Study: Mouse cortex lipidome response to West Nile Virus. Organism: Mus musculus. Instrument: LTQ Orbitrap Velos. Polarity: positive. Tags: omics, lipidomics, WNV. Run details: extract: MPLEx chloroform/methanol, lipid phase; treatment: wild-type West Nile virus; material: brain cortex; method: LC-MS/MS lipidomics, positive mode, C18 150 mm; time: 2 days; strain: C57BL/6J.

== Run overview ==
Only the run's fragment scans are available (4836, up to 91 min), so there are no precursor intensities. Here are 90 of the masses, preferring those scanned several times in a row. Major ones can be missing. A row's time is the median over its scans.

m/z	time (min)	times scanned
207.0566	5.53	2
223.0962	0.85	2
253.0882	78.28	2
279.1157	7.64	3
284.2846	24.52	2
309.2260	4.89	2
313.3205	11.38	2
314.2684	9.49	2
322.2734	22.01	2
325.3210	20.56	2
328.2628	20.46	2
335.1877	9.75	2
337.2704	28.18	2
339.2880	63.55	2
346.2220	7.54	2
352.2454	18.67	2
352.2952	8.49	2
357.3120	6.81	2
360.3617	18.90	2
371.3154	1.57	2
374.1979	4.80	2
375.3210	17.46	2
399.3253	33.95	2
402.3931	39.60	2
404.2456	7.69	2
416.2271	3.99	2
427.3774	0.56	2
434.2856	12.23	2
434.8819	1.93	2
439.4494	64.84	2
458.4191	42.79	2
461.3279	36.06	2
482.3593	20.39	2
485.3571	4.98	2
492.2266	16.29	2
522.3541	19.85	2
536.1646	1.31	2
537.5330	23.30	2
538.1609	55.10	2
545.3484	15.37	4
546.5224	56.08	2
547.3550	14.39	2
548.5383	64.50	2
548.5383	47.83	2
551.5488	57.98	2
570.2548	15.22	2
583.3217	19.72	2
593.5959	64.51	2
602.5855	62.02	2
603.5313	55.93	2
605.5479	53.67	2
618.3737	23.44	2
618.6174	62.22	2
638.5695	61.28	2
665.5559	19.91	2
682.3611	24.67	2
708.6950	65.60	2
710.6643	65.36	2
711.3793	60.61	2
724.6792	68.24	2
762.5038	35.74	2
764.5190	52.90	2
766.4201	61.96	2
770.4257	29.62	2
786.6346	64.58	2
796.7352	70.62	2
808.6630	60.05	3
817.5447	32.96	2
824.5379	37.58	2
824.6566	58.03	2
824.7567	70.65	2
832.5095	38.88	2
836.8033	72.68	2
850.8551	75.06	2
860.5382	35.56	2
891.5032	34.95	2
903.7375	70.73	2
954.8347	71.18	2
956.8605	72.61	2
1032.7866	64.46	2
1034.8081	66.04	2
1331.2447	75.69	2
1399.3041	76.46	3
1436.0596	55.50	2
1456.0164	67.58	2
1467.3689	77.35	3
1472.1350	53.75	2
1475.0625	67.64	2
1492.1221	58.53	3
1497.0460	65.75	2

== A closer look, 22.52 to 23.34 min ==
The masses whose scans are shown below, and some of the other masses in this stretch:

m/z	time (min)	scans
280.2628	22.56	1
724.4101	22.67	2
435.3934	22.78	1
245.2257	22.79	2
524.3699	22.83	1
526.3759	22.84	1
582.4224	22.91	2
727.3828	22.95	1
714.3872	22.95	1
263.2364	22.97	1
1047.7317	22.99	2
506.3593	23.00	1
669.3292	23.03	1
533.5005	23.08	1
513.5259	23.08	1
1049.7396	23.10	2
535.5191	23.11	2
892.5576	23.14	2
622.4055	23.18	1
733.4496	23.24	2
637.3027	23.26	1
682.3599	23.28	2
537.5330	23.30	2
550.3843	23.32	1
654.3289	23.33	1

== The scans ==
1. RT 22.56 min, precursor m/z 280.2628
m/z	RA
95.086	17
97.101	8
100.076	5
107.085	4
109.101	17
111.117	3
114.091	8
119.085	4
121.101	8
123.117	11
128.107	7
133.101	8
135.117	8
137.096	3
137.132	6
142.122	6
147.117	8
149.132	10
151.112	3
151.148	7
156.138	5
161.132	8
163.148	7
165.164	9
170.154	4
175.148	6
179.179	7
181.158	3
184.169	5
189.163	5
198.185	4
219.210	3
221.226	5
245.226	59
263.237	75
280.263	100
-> Likely formula C18H33NO ([M+H]+, ion C18H34NO+). (p = 0.88).
Assigned peaks:
280.263 = C18H34NO+ (precursor)
263.237 = C18H31O+ (NH3 lost)
245.226 = C18H29+ (H2O + NH3 lost)
221.226 = C16H29+ (C2H5NO lost)
219.210 = C16H27+ (C2H7NO lost)
198.185 = C12H24NO+ (C6H10 lost)
184.169 = C11H22NO+ (C7H12 lost)
179.179 = C13H23+
170.154 = C10H20NO+
165.164 = C12H21+
163.148 = C12H19+
156.138 = C9H18NO+
151.148 = C11H19+
149.132 = C11H17+
147.117 = C11H15+
142.122 = C8H16NO+
137.132 = C10H17+
135.117 = C10H15+
133.101 = C10H13+
128.107 = C7H14NO+
123.117 = C9H15+
121.101 = C9H13+
119.085 = C9H11+
114.091 = C6H12NO+
111.117 = C8H15+
109.101 = C8H13+
107.085 = C8H11+
100.076 = C5H10NO+
97.101 = C7H13+
95.086 = C7H11+

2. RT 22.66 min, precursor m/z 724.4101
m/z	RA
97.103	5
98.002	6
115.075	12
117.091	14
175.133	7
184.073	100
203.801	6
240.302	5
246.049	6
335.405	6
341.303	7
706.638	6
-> Low-mass fragments fit 117.091 C6H13O2+, 115.075 C6H11O2+. Formula: undetermined. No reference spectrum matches.

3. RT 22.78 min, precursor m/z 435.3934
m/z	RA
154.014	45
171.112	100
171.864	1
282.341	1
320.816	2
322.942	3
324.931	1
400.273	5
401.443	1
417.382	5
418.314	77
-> Ion formula probably C27H51N2O2+. Some main peaks are unassigned, so the spectrum may be mixed.

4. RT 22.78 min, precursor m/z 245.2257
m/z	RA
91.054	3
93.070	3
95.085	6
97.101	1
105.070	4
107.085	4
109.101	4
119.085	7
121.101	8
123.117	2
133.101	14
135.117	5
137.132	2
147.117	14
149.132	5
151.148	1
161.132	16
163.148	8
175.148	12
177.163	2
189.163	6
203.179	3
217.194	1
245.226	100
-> The ion is C18H29+. (p = 1.00).
Assigned peaks:
245.226 = C18H29+ (precursor)
217.194 = C16H25+ (C2H4 lost)
203.179 = C15H23+ (C3H6 lost)
189.163 = C14H21+ (C4H8 lost)
177.163 = C13H21+ (C5H8 lost)
175.148 = C13H19+ (C5H10 lost)
163.148 = C12H19+ (C6H10 lost)
161.132 = C12H17+ (C6H12 lost)
151.148 = C11H19+ (C7H10 lost)
149.132 = C11H17+ (C7H12 lost)
147.117 = C11H15+ (C7H14 lost)
137.132 = C10H17+
135.117 = C10H15+
133.101 = C10H13+
123.117 = C9H15+
121.101 = C9H13+
119.085 = C9H11+
109.101 = C8H13+
107.085 = C8H11+
105.070 = C8H9+
95.085 = C7H11+
93.070 = C7H9+
91.054 = C7H7+

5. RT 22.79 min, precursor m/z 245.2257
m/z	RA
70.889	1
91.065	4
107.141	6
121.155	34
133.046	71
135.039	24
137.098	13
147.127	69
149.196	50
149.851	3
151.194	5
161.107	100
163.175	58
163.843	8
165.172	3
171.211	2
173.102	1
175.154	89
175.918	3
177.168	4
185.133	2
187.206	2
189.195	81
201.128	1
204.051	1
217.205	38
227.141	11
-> The ion is C18H29+. This scan alone may not settle the call. Some main peaks are unassigned, so the spectrum may be mixed.

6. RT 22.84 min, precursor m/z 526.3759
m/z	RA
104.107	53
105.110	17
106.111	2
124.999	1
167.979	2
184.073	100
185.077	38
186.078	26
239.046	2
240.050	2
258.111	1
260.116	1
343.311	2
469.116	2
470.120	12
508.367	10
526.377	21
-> The ion is C26H55NO7P+. The selected precursor is its M+2 isotope peak. (p = 0.97)

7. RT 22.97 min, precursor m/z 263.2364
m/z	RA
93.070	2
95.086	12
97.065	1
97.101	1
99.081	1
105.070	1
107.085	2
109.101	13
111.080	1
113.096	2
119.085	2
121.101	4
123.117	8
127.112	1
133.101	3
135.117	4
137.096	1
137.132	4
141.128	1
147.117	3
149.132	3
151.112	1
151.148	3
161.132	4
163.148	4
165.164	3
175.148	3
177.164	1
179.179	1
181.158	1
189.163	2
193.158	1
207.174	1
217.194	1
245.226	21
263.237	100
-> Probably FA 18:2, C18H32O2, as [M+H-H2O]+. (p = 0.72).
Assigned peaks:
263.237 = C18H31O+ (precursor)
245.226 = C18H29+ (H2O lost)
189.163 = C14H21+ (C4H10O lost)
179.179 = C13H23+ (C5H8O lost)
177.164 = C13H21+ (C5H10O lost)
175.148 = C13H19+ (C5H12O lost)
165.164 = C12H21+ (C6H10O lost)
163.148 = C12H19+
161.132 = C12H17+
151.148 = C11H19+
149.132 = C11H17+
147.117 = C11H15+
137.132 = C10H17+
135.117 = C10H15+
133.101 = C10H13+
127.112 = C8H15O+
123.117 = C9H15+
121.101 = C9H13+
119.085 = C9H11+
113.096 = C7H13O+
111.080 = C7H11O+
109.101 = C8H13+
107.085 = C8H11+
105.070 = C8H9+
99.081 = C6H11O+
97.101 = C7H13+
97.065 = C6H9O+
95.086 = C7H11+
93.070 = C7H9+

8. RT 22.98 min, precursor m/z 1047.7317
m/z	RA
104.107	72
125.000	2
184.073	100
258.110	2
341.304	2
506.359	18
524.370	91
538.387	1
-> The ion is C52H109N2O14P2+. (p = 0.99).
Assigned peaks:
506.359 = C26H53NO6P+
184.073 = C5H15NO4P+
104.107 = C5H14NO+

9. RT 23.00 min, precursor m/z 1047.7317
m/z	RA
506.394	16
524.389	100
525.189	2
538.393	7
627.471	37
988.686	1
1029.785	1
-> The ion is C52H109N2O14P2+. This scan alone may not settle the call. Some main peaks are unassigned, so the spectrum may be mixed.

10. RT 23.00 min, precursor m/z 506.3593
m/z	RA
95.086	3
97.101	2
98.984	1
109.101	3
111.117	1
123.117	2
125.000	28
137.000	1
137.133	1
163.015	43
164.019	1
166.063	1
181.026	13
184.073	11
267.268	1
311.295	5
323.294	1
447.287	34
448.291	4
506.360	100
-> LPC O-18:2, C26H52NO6P, [M+H]+ (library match).
Assigned peaks:
506.360 = C26H53NO6P+ (precursor)
447.287 = C23H44O6P+ (C3H9N lost)
184.073 = C5H15NO4P+
181.026 = C5H10O5P+
163.015 = C5H8O4P+
125.000 = C2H6O4P+

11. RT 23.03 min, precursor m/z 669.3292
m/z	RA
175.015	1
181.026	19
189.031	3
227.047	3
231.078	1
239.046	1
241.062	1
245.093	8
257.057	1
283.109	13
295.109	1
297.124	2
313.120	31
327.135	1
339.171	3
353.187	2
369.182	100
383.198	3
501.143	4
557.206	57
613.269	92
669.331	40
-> Neutral losses: C4H8 to 613.269. Candidate ion formulas, none certain: C41H46N2NaO5+ 0.12. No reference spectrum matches.

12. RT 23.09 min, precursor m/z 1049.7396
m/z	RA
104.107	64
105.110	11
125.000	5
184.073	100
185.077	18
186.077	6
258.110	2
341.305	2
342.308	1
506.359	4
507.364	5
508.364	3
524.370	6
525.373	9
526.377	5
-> Ion formula probably C52H109N2O14P2+. The selected precursor is its M+2 isotope peak. (p = 0.89)

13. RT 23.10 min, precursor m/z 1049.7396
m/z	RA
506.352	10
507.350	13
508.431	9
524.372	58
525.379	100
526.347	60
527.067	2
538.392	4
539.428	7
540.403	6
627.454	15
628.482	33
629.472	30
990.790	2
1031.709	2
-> The ion is C52H109N2O14P2+. The selected precursor is its M+2 isotope peak.

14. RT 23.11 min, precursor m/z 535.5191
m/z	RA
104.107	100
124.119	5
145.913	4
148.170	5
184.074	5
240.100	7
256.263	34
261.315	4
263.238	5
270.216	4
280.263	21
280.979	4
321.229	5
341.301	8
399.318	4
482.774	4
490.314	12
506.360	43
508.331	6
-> The ion is C34H67N2O2+. (p = 0.95).
Possible structures for C34H66N2O2 [M+H]+ (probability):
N-[(E)-2-(hexadecanoylamino)ethenyl]hexadecanamide, CCCCCCCCCCCCCCCC(=O)NC=CNC(=O)CCCCCCCCCCCCCCC: 0.14
C=C(NC(=O)CCCCCCCCCCCCCCC)NC(=O)CCCCCCCCCCCCCCC (in silico): 0.04
other: 0.82
Assigned peaks:
280.263 = C18H34NO+
256.263 = C16H34NO+
104.107 = C5H14NO+

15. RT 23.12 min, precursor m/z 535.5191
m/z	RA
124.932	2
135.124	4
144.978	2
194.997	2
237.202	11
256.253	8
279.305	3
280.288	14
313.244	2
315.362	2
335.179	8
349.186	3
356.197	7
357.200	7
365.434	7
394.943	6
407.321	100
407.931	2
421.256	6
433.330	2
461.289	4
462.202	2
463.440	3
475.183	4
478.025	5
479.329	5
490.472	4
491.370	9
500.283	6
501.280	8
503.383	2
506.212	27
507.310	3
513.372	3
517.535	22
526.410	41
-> The ion is C34H67N2O2+. This scan alone may not settle the call. Some main peaks are unassigned, so the spectrum may be mixed.

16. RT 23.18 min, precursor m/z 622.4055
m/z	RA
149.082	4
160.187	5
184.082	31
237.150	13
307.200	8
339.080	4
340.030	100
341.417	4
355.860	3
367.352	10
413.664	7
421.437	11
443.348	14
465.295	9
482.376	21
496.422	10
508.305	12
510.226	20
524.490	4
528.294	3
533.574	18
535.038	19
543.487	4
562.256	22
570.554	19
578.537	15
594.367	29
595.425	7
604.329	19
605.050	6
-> Ion formula probably C31H61NO9P+. This scan alone may not settle the call.

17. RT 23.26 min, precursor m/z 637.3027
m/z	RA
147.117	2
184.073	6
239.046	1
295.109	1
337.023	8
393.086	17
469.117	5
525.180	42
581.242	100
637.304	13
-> Neutral losses: C4H8 to 581.242. Candidate ion formulas, none certain: C27H50NaO15+ 0.70. The first would be C27H50O15 as [M+Na]+. If C27H50NaO15+: assigned product ions: 581.242 C23H42NaO15+, 525.180 C19H34NaO15+, 469.117 C15H26NaO15+, 393.086 C11H21O15+. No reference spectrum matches.

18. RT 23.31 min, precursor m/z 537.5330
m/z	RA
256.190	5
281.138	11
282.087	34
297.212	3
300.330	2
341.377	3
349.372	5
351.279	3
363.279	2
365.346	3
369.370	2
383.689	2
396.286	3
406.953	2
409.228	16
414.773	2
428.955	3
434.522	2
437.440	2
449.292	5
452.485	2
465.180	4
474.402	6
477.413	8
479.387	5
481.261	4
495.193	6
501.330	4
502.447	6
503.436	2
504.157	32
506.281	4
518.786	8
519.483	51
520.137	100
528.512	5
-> Ion formula probably C34H69N2O2+. This scan alone may not settle the call. Some main peaks are unassigned, so the spectrum may be mixed.

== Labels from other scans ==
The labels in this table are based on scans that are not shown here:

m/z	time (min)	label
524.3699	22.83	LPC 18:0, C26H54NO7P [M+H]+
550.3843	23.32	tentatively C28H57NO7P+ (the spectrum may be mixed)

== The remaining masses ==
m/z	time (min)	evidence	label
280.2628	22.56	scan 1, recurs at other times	probably C18H33NO [M+H]+ (perhaps background, or a peak's tail)
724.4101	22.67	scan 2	unknown
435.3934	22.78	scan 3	tentatively C27H51N2O2+ (the spectrum may be mixed)
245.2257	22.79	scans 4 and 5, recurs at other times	C18H29+ (perhaps background, or a peak's tail)
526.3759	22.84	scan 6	perhaps an isotope peak of C26H55NO7P+
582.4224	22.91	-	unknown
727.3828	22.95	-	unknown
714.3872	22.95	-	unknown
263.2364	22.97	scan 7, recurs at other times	likely FA 18:2, C18H32O2 [M+H-H2O]+ (perhaps background, or a peak's tail)
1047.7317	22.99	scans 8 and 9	C52H109N2O14P2+
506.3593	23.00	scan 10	putatively LPC O-18:2, C26H52NO6P [M+H]+
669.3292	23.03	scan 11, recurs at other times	unknown (perhaps background, or a peak's tail)
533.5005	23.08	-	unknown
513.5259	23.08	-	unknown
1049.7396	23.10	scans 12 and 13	perhaps an isotope peak of C52H109N2O14P2+
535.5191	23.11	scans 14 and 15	C34H67N2O2+
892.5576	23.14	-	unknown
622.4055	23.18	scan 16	tentatively C31H61NO9P+
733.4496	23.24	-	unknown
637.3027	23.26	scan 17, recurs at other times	unknown (perhaps background, or a peak's tail)
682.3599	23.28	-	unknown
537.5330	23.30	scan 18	tentatively C34H69N2O2+ (the spectrum may be mixed)
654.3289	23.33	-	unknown